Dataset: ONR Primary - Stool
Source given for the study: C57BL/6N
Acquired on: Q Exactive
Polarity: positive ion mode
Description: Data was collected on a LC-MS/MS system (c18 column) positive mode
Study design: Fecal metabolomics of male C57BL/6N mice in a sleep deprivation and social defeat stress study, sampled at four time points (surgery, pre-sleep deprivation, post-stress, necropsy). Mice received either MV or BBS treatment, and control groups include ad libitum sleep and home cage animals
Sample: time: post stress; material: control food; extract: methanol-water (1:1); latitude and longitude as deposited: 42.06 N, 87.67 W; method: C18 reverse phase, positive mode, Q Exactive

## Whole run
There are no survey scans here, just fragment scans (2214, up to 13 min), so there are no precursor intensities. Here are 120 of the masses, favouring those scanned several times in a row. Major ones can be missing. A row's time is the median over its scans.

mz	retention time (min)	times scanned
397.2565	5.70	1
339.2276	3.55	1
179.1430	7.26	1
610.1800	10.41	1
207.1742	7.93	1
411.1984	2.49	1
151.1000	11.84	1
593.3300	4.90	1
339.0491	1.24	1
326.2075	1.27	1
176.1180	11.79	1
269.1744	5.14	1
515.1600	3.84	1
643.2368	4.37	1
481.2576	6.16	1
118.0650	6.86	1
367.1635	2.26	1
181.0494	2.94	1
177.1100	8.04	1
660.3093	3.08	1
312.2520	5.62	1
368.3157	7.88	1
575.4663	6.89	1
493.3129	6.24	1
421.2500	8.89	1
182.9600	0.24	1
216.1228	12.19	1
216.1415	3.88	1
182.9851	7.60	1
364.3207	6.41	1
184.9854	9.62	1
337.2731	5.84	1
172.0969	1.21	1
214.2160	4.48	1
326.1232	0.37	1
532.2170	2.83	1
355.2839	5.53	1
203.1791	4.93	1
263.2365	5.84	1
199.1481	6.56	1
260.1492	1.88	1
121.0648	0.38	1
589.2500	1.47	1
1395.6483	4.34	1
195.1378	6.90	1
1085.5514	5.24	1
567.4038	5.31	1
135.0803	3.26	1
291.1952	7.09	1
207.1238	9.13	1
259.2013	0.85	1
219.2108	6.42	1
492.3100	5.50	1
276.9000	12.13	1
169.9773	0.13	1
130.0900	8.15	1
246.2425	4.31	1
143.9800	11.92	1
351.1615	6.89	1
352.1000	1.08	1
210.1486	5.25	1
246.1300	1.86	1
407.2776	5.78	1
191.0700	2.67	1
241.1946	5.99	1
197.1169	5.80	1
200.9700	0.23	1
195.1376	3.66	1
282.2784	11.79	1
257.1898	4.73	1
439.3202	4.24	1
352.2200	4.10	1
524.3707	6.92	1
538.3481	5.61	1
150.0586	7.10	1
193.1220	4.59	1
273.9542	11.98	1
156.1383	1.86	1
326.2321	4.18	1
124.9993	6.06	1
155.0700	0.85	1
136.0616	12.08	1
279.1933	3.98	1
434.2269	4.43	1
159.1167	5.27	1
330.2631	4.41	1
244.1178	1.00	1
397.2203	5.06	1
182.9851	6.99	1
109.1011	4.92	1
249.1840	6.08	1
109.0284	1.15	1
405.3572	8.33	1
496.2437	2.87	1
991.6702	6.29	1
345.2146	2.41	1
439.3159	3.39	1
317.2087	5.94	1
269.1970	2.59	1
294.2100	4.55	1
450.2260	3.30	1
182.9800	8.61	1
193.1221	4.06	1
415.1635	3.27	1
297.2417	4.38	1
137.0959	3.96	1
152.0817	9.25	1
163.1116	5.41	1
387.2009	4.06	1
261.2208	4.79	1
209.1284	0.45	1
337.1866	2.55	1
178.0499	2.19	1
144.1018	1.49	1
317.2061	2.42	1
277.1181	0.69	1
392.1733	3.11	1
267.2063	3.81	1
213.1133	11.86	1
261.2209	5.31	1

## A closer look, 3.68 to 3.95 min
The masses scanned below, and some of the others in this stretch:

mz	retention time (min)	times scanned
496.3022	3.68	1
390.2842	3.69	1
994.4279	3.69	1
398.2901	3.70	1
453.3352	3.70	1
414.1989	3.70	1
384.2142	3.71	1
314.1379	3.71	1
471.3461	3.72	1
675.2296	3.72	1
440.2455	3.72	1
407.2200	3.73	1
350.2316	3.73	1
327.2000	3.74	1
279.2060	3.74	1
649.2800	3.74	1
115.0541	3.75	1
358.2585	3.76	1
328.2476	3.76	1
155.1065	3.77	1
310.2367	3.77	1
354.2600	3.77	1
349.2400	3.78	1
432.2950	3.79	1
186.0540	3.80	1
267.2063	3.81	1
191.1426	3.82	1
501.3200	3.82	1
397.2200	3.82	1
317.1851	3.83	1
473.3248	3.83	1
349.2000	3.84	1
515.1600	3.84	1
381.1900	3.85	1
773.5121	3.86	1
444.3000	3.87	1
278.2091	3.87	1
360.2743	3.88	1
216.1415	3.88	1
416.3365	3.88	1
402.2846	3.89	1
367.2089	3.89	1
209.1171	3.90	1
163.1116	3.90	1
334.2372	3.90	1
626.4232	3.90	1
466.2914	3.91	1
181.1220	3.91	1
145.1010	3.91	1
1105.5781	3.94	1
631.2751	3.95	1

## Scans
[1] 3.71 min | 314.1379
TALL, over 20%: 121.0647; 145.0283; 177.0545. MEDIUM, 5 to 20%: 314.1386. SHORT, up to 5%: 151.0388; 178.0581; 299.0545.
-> Ion formula C18H20NO4+; adduct and structure open. Confidence 1.00.
Peak assignments: 121.0647: C8H9O+; 145.0283: C9H5O2+; 151.0388: C8H7O3+; 177.0545: C10H9O3+; 314.1386: C18H20NO4+ precursor

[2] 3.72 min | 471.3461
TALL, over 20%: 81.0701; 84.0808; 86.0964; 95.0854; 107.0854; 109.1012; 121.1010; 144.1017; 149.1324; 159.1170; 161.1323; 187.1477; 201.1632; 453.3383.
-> Small ions: 161.1323 C12H17+, 159.1170 C12H15+, 149.1324 C11H17+, 144.1017 C7H14NO2+, 121.1010 C9H13+, 109.1012 C8H13+, 107.0854 C8H11+, 95.0854 C7H11+, 86.0964 C5H12N+, 84.0808 C5H10N+, 81.0701 C6H9+. Formula: undetermined. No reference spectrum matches.

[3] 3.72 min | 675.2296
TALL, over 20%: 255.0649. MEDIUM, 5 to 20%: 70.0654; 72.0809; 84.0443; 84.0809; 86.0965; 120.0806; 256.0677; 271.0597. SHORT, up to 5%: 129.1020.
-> Small ions: 120.0806 C8H10N+, 86.0965 C5H12N+, 84.0809 C5H10N+, 84.0443 C4H6NO+, 72.0809 C4H10N+, 70.0654 C4H8N+. Formula: undetermined. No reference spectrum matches.

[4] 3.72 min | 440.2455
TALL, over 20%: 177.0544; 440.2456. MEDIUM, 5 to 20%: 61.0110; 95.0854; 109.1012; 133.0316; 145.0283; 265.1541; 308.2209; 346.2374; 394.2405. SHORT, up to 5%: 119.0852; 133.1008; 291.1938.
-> C23H38NO5S+; most likely C23H37NO5S as [M+H]+. No structure assigned. Confidence 0.83.
Peak assignments: 61.0110: C2H5S+; 95.0854: C7H11+; 109.1012: C8H13+; 119.0852: C9H11+; 133.0316: C5H9O2S+; 133.1008: C10H13+; 145.0283: C9H5O2+; 177.0544: C10H9O3+; 308.2209: C18H30NO3+; 346.2374: C21H32NO3+ loss of C2H6O2S; 394.2405: C22H36NO3S+ loss of CH2O2; 440.2456: C23H38NO5S+ precursor

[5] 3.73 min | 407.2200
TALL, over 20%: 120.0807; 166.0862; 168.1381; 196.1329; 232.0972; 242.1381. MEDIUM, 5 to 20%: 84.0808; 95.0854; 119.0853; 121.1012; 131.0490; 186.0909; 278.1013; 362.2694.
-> Small ions: 168.1381 C10H18NO+, 121.1012 C9H13+, 120.0807 C8H10N+, 119.0853 C9H11+, 95.0854 C7H11+, 84.0808 C5H10N+. Tentative formulas, best first: C18H35N2O6S+ 0.09. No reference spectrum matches.

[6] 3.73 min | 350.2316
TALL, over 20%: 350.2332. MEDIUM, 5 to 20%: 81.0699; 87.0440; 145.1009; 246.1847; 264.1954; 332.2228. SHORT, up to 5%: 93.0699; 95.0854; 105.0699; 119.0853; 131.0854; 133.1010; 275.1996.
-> Ion formula C20H32NO4+; adduct and structure open. Confidence 0.98.
Peak assignments: 81.0699: C6H9+; 87.0440: C4H7O2+; 93.0699: C7H9+; 95.0854: C7H11+; 105.0699: C8H9+; 119.0853: C9H11+; 131.0854: C10H11+; 133.1010: C10H13+; 145.1009: C11H13+; 246.1847: C16H24NO+; 264.1954: C16H26NO2+ loss of C4H6O2; 275.1996: C18H27O2+ loss of C2H5NO2; 332.2228: C20H30NO3+ loss of H2O; 350.2332: C20H32NO4+ precursor

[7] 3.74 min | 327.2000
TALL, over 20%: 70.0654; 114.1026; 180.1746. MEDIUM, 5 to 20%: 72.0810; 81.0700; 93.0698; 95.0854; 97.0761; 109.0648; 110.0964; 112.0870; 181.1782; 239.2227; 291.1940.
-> Small ions: 114.1026 C5H12N3+, 112.0870 C5H10N3+, 110.0964 C7H12N+, 109.0648 C7H9O+, 97.0761 C5H9N2+, 95.0854 C7H11+, 93.0698 C7H9+, 81.0700 C6H9+, 72.0810 C4H10N+, 70.0654 C4H8N+. Formula: undetermined. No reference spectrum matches.

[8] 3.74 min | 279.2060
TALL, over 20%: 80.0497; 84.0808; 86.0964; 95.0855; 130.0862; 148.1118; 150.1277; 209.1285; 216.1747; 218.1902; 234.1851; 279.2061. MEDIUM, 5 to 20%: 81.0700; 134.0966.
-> Formula only (level 4): C16H26N2O2, [M+H]+.
Peak assignments: 80.0497: C5H6N+; 81.0700: C6H9+; 84.0808: C5H10N+; 86.0964: C5H12N+; 95.0855: C7H11+; 130.0862: C6H12NO2+; 134.0966: C9H12N+; 148.1118: C10H14N+; 150.1277: C10H16N+; 209.1285: C11H17N2O2+ loss of C5H10; 216.1747: C15H22N+ loss of CH5NO2; 218.1902: C15H24N+ loss of CH3NO2; 234.1851: C15H24NO+ loss of CH3NO; 279.2061: C16H27N2O2+ precursor

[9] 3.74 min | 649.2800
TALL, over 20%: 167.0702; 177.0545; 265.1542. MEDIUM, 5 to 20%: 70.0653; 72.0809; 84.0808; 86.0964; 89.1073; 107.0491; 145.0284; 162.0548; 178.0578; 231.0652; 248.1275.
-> Small ions: 107.0491 C7H7O+, 89.1073 C4H13N2+, 86.0964 C5H12N+, 84.0808 C5H10N+, 72.0809 C4H10N+, 70.0653 C4H8N+. Tentative formulas, best first: C28H45N2O15+ 0.28. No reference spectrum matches.

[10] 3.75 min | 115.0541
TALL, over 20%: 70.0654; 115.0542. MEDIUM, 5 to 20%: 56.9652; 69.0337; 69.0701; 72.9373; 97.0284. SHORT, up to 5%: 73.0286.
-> Formula: undetermined. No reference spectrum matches.

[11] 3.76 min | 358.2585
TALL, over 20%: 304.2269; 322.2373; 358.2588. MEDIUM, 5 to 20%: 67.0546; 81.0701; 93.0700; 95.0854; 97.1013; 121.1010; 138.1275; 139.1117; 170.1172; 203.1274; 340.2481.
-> C19H36NO5+; most likely C19H35NO5 as [M+H]+. No structure assigned. Confidence 0.74.
Peak assignments: 67.0546: C5H7+; 81.0701: C6H9+; 93.0700: C7H9+; 95.0854: C7H11+; 97.1013: C7H13+; 121.1010: C9H13+; 138.1275: C9H16N+; 139.1117: C9H15O+; 170.1172: C9H16NO2+; 203.1274: C10H19O4+; 304.2269: C19H30NO2+ loss of 3 H2O; 322.2373: C19H32NO3+ loss of 2 H2O; 340.2481: C19H34NO4+ loss of H2O; 358.2588: C19H36NO5+ precursor

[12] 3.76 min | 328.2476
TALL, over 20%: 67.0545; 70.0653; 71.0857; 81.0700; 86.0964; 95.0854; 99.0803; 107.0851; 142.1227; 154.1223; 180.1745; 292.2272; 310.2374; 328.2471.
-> Ion formula C18H34NO4+; adduct and structure open. Confidence 0.99.
Peak assignments: 67.0545: C5H7+; 70.0653: C4H8N+; 71.0857: C5H11+; 81.0700: C6H9+; 86.0964: C5H12N+; 95.0854: C7H11+; 99.0803: C6H11O+; 107.0851: C8H11+; 142.1227: C8H16NO+; 154.1223: C9H16NO+; 180.1745: C12H22N+; 292.2272: C18H30NO2+ loss of 2 H2O; 310.2374: C18H32NO3+ loss of H2O; 328.2471: C18H34NO4+ precursor

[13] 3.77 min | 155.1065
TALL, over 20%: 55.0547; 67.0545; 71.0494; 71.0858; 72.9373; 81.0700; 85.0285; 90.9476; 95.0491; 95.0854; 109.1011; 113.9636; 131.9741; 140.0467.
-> Ion formula C9H15O2+; adduct and structure open. Confidence 1.00.
Structure candidates, most likely first: 0.10 5-pentyl-3H-furan-2-one, CCCCCC1=CCC(=O)O1 as [M+H]+; 0.06 4-oxononanoic acid, CCCCCC(=O)CCC(=O)O as [M+H-H2O]+; 0.84 not listed
Peak assignments: 55.0547: C4H7+; 67.0545: C5H7+ loss of C4H8O2; 71.0494: C4H7O+ loss of C5H8O; 71.0858: C5H11+ loss of C4H4O2; 81.0700: C6H9+ loss of C3H6O2; 85.0285: C4H5O2+ loss of C5H10; 95.0491: C6H7O+ loss of C3H8O; 95.0854: C7H11+ loss of C2H4O2; 109.1011: C8H13+ loss of CH2O2

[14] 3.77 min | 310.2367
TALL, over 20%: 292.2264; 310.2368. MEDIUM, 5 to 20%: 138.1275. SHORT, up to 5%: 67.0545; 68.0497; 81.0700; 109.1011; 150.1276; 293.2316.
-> Ion formula C18H32NO3+; adduct and structure open. Confidence 0.99.
Peak assignments: 67.0545: C5H7+; 68.0497: C4H6N+; 81.0700: C6H9+; 109.1011: C8H13+; 138.1275: C9H16N+; 150.1276: C10H16N+; 292.2264: C18H30NO2+ loss of H2O; 310.2368: C18H32NO3+ precursor

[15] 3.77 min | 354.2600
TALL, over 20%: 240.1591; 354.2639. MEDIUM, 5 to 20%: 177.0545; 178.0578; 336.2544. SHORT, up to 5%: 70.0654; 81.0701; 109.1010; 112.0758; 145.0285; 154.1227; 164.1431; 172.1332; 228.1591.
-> Small ions: 172.1332 C9H18NO2+, 154.1227 C9H16NO+, 112.0758 C6H10NO+, 109.1010 C8H13+, 81.0701 C6H9+, 70.0654 C4H8N+. Formula: undetermined. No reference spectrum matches.

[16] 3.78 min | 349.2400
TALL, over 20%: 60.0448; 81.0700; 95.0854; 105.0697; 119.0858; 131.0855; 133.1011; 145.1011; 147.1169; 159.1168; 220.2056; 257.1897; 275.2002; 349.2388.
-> Small ions: 159.1168 C12H15+, 147.1169 C11H15+, 145.1011 C11H13+, 133.1011 C10H13+, 131.0855 C10H11+, 119.0858 C9H11+, 105.0697 C8H9+, 95.0854 C7H11+, 81.0700 C6H9+, 60.0448 C2H6NO+. Formula: undetermined. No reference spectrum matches.

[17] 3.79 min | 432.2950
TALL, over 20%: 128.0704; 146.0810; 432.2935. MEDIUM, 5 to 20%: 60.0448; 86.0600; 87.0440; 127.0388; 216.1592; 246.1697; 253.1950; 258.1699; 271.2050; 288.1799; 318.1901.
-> Ion formula probably C22H42NO7+. Confidence 0.66.
Peak assignments: 60.0448: C2H6NO+; 86.0600: C4H8NO+; 87.0440: C4H7O2+; 127.0388: C6H7O3+; 128.0704: C6H10NO2+; 146.0810: C6H12NO3+; 216.1592: C11H22NO3+; 246.1697: C12H24NO4+; 253.1950: C19H25+; 258.1699: C13H24NO4+; 271.2050: C19H27O+; 288.1799: C14H26NO5+; 318.1901: C15H28NO6+; 432.2935: C22H42NO7+ precursor

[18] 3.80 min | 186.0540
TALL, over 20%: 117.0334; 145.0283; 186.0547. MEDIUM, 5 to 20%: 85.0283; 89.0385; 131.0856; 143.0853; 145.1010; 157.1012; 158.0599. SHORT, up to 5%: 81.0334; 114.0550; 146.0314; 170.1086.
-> Ion formula C11H8NO2+; adduct and structure open. Confidence 1.00.
Peak assignments: 81.0334: C5H5O+; 89.0385: C7H5+ loss of C4H3NO2; 117.0334: C8H5O+ loss of C3H3NO; 145.0283: C9H5O2+ loss of C2H3N; 158.0599: C10H8NO+ loss of CO; 186.0547: C11H8NO2+ precursor

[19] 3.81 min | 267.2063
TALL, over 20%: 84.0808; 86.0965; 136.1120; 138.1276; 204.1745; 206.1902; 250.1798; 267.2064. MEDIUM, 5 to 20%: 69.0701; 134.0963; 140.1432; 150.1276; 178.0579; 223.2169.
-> Ion formula C15H27N2O2+; adduct and structure open. Confidence 0.94.
Peak assignments: 69.0701: C5H9+; 84.0808: C5H10N+; 86.0965: C5H12N+; 134.0963: C9H12N+; 136.1120: C9H14N+; 138.1276: C9H16N+; 140.1432: C9H18N+; 150.1276: C10H16N+; 204.1745: C14H22N+ loss of CH5NO2; 206.1902: C14H24N+ loss of CH3NO2; 223.2169: C14H27N2+ loss of CO2; 250.1798: C15H24NO2+ loss of NH3; 267.2064: C15H27N2O2+ precursor

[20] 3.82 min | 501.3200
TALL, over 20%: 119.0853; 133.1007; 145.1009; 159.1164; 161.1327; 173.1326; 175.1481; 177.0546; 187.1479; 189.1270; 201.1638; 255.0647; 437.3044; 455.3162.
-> Neutral losses: CH2O2 to 455.3162, CH2O2 + H2O to 437.3044. Small ions: 173.1326 C13H17+, 161.1327 C12H17+, 159.1164 C12H15+, 145.1009 C11H13+, 133.1007 C10H13+, 119.0853 C9H11+. Formula: undetermined. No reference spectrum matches.

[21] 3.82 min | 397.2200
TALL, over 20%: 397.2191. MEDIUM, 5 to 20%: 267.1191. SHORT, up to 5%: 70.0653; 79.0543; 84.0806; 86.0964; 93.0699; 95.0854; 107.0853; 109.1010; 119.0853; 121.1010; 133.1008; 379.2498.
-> Small ions: 133.1008 C10H13+, 121.1010 C9H13+, 119.0853 C9H11+, 109.1010 C8H13+, 107.0853 C8H11+, 95.0854 C7H11+, 93.0699 C7H9+, 86.0964 C5H12N+, 84.0806 C5H10N+, 79.0543 C6H7+, 70.0653 C4H8N+. Formula: undetermined. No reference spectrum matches.

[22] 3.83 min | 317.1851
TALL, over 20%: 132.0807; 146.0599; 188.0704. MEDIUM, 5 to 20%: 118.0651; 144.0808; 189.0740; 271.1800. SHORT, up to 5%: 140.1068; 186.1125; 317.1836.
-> C18H25N2O3+; most likely C18H24N2O3 as [M+H]+. No structure assigned. Confidence 1.00.
Peak assignments: 118.0651: C8H8N+; 132.0807: C9H10N+; 140.1068: C8H14NO+; 144.0808: C10H10N+; 146.0599: C9H8NO+; 186.1125: C9H16NO3+; 188.0704: C11H10NO2+; 271.1800: C17H23N2O+ loss of CH2O2; 317.1836: C18H25N2O3+ precursor

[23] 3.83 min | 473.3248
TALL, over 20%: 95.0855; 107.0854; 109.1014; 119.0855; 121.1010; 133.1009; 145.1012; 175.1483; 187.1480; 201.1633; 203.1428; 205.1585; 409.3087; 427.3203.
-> Neutral losses: CH2O2 to 427.3203, CH2O2 + H2O to 409.3087. Small ions: 145.1012 C11H13+, 133.1009 C10H13+, 121.1010 C9H13+, 119.0855 C9H11+, 109.1014 C8H13+, 107.0854 C8H11+, 95.0855 C7H11+. Formula: undetermined. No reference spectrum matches.

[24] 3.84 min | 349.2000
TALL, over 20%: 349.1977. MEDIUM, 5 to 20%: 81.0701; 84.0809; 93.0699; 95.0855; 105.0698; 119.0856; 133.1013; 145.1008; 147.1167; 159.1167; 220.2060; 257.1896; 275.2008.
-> Neutral losses: C2H2O3 to 275.2008. Small ions: 159.1167 C12H15+, 147.1167 C11H15+, 145.1008 C11H13+, 133.1013 C10H13+, 119.0856 C9H11+, 105.0698 C8H9+, 95.0855 C7H11+, 93.0699 C7H9+, 84.0809 C5H10N+, 81.0701 C6H9+. Formula: undetermined. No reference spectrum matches.

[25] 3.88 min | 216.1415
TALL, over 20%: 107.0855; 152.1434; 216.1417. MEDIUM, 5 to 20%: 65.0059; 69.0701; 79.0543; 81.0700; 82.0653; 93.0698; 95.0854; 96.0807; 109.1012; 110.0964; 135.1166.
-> C11H22NOS+; most likely C11H21NOS as [M+H]+. No structure assigned. Confidence 0.94.
Peak assignments: 65.0059: CH5OS+; 69.0701: C5H9+; 79.0543: C6H7+; 81.0700: C6H9+; 82.0653: C5H8N+; 93.0698: C7H9+; 95.0854: C7H11+; 96.0807: C6H10N+; 107.0855: C8H11+; 109.1012: C8H13+; 110.0964: C7H12N+; 135.1166: C10H15+; 152.1434: C10H18N+ loss of CH4OS; 216.1417: C11H22NOS+ precursor

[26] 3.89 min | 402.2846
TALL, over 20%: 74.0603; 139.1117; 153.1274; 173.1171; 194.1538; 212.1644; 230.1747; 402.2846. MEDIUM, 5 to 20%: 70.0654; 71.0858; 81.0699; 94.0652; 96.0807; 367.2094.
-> Ion formula probably C21H40NO6+. Confidence 0.70.
Peak assignments: 70.0654: C4H8N+; 71.0858: C5H11+; 74.0603: C3H8NO+; 81.0699: C6H9+; 94.0652: C6H8N+; 96.0807: C6H10N+; 139.1117: C9H15O+; 153.1274: C10H17O+; 173.1171: C9H17O3+; 194.1538: C12H20NO+; 212.1644: C12H22NO2+; 230.1747: C12H24NO3+; 402.2846: C21H40NO6+ precursor

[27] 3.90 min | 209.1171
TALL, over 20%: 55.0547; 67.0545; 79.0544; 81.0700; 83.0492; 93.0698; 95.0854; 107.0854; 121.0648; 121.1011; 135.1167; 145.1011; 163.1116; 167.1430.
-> Neutral losses: CH2O2 to 163.1116, CH2O2 + H2O to 145.1011, C2H2O3 to 135.1167. Small ions: 163.1116 C11H15O+, 145.1011 C11H13+, 135.1167 C10H15+, 121.1011 C9H13+, 121.0648 C8H9O+, 107.0854 C8H11+, 95.0854 C7H11+, 93.0698 C7H9+, 83.0492 C5H7O+, 81.0700 C6H9+, 79.0544 C6H7+, 67.0545 C5H7+, 55.0547 C4H7+. Formula: undetermined. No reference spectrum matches.

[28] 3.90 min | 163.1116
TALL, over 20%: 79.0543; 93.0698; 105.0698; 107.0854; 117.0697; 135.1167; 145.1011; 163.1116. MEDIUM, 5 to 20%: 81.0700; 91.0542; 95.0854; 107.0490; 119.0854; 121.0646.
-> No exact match. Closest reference: Dihydrojasmonic Acid, CCCCCC1C(=O)CCC1CC(=O)O ([M+H-2H2O]+ 177.1274), shifted by -14.0157 (-CH2). Ion formula C11H15O+. The scaffold is a hypothesis.
Peak assignments: 79.0543: C6H7+ loss of C5H8O; 81.0700: C6H9+ loss of C5H6O; 91.0542: C7H7+ loss of C4H8O; 93.0698: C7H9+ loss of C4H6O; 95.0854: C7H11+ loss of C4H4O; 105.0698: C8H9+ loss of C3H6O; 107.0490: C7H7O+ loss of C4H8; 107.0854: C8H11+ loss of C3H4O; 117.0697: C9H9+ loss of C2H6O; 119.0854: C9H11+ loss of C2H4O; 121.0646: C8H9O+ loss of C3H6; 135.1167: C10H15+ loss of CO; 145.1011: C11H13+ loss of H2O; 163.1116: C11H15O+ precursor

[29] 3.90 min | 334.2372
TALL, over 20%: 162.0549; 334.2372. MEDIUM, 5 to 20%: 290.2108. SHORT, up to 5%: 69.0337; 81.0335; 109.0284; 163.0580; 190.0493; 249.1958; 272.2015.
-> Ion formula C20H32NO3+; adduct and structure open. Confidence 0.99.
Peak assignments: 69.0337: C4H5O+; 81.0335: C5H5O+; 109.0284: C6H5O2+; 162.0549: C9H8NO2+; 272.2015: C18H26NO+ loss of C2H6O2; 290.2108: C18H28NO2+ loss of C2H4O; 334.2372: C20H32NO3+ precursor

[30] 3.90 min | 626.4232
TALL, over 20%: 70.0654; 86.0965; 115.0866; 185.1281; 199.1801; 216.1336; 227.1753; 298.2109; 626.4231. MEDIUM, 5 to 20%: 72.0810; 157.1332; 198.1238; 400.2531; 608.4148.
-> C30H56N7O7+; most likely C30H55N7O7 as [M+H]+. No structure assigned. Confidence 0.97.
Peak assignments: 70.0654: C4H8N+; 72.0810: C4H10N+; 86.0965: C5H12N+; 115.0866: C5H11N2O+; 157.1332: C8H17N2O+; 185.1281: C9H17N2O2+; 198.1238: C9H16N3O2+; 199.1801: C11H23N2O+; 216.1336: C9H18N3O3+; 227.1753: C12H23N2O2+; 298.2109: C13H26N6O2+•; 400.2531: C13H34N7O7+; 608.4148: C30H54N7O6+ loss of H2O; 626.4231: C30H56N7O7+ precursor

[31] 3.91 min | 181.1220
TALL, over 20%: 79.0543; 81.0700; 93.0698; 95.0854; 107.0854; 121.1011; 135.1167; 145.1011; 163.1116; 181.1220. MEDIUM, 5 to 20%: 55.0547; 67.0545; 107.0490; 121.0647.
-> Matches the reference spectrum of Dihydroactinidiolide. Formula C11H16O2, ion [M+H]+, structure CC1(C)CCCC2(C)OC(=O)C=C12. A positional isomer or stereoisomer could give the same spectrum.
Peak assignments: 55.0547: C4H7+; 67.0545: C5H7+; 79.0543: C6H7+; 81.0700: C6H9+; 93.0698: C7H9+ loss of C4H8O2; 95.0854: C7H11+ loss of C4H6O2; 107.0490: C7H7O+ loss of C4H10O; 107.0854: C8H11+ loss of C3H6O2; 121.0647: C8H9O+ loss of C3H8O; 121.1011: C9H13+ loss of C2H4O2; 135.1167: C10H15+ loss of CH2O2; 145.1011: C11H13+ loss of 2 H2O; 163.1116: C11H15O+ loss of H2O; 181.1220: C11H17O2+ precursor

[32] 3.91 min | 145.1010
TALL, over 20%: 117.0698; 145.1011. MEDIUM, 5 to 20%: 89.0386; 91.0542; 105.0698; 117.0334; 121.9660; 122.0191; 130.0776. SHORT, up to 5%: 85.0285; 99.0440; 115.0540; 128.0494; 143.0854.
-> Comes out with scan 31, and together they fit one molecule, C11H16O2, as [M+H]+ there and [M+H-2H2O]+ here. So this ion is probably C11H13+.
Peak assignments: 89.0386: C7H5+ loss of C4H8; 91.0542: C7H7+ loss of C4H6; 105.0698: C8H9+ loss of C3H4; 115.0540: C9H7+ loss of C2H6; 117.0698: C9H9+ loss of C2H4; 130.0776: C10H10+•; 145.1011: C11H13+ precursor

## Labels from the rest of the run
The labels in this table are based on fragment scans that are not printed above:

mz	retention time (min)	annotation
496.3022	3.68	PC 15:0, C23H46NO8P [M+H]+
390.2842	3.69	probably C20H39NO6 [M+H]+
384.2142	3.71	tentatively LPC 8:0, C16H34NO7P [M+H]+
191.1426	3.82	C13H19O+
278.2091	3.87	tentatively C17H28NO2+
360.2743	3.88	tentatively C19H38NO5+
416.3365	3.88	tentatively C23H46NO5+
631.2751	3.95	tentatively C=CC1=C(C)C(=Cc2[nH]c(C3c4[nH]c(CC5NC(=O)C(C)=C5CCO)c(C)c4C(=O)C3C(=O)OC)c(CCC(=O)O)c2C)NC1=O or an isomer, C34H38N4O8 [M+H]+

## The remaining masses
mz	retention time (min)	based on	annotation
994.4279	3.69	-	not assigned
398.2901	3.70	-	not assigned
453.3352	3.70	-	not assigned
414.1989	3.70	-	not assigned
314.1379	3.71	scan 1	C18H20NO4+
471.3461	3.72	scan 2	not assigned
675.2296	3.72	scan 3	not assigned
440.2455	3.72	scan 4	probably C23H37NO5S [M+H]+
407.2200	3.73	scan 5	not assigned
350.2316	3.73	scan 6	C20H32NO4+
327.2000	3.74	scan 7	not assigned
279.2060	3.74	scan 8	probably C16H26N2O2 [M+H]+
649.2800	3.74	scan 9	not assigned
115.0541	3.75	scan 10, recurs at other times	not assigned (perhaps background, or a peak's tail)
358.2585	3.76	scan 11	probably C19H35NO5 [M+H]+
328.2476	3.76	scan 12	C18H34NO4+
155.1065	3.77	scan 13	C9H15O2+
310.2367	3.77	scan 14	C18H32NO3+
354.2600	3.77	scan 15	not assigned
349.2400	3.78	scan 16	not assigned
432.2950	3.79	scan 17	tentatively C22H42NO7+
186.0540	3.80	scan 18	C11H8NO2+
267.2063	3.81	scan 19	C15H27N2O2+
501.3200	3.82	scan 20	not assigned
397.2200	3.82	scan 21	not assigned
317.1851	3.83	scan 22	probably C18H24N2O3 [M+H]+
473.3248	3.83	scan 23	not assigned
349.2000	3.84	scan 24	not assigned
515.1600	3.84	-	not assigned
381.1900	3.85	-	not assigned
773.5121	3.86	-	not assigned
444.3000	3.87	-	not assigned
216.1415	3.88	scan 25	probably C11H21NOS [M+H]+
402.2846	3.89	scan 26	tentatively C21H40NO6+
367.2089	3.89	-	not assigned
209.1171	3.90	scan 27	not assigned
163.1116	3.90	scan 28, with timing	probably [M+H-H2O]+ of the molecule that gives 181.1220 (putatively Dihydroactinidiolide)
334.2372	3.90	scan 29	C20H32NO3+
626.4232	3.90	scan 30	probably C30H55N7O7 [M+H]+
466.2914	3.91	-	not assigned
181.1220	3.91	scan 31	putatively Dihydroactinidiolide, C11H16O2 [M+H]+
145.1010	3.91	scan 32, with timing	probably [M+H-2H2O]+ of the molecule that gives 181.1220 (putatively Dihydroactinidiolide)
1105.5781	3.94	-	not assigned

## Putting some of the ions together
- At 3.91 min, 3 masses probably come from one molecule, putatively Dihydroactinidiolide (C11H16O2): 181.1220 [M+H]+, 163.1116 [M+H-H2O]+ and 145.1010 [M+H-2H2O]+.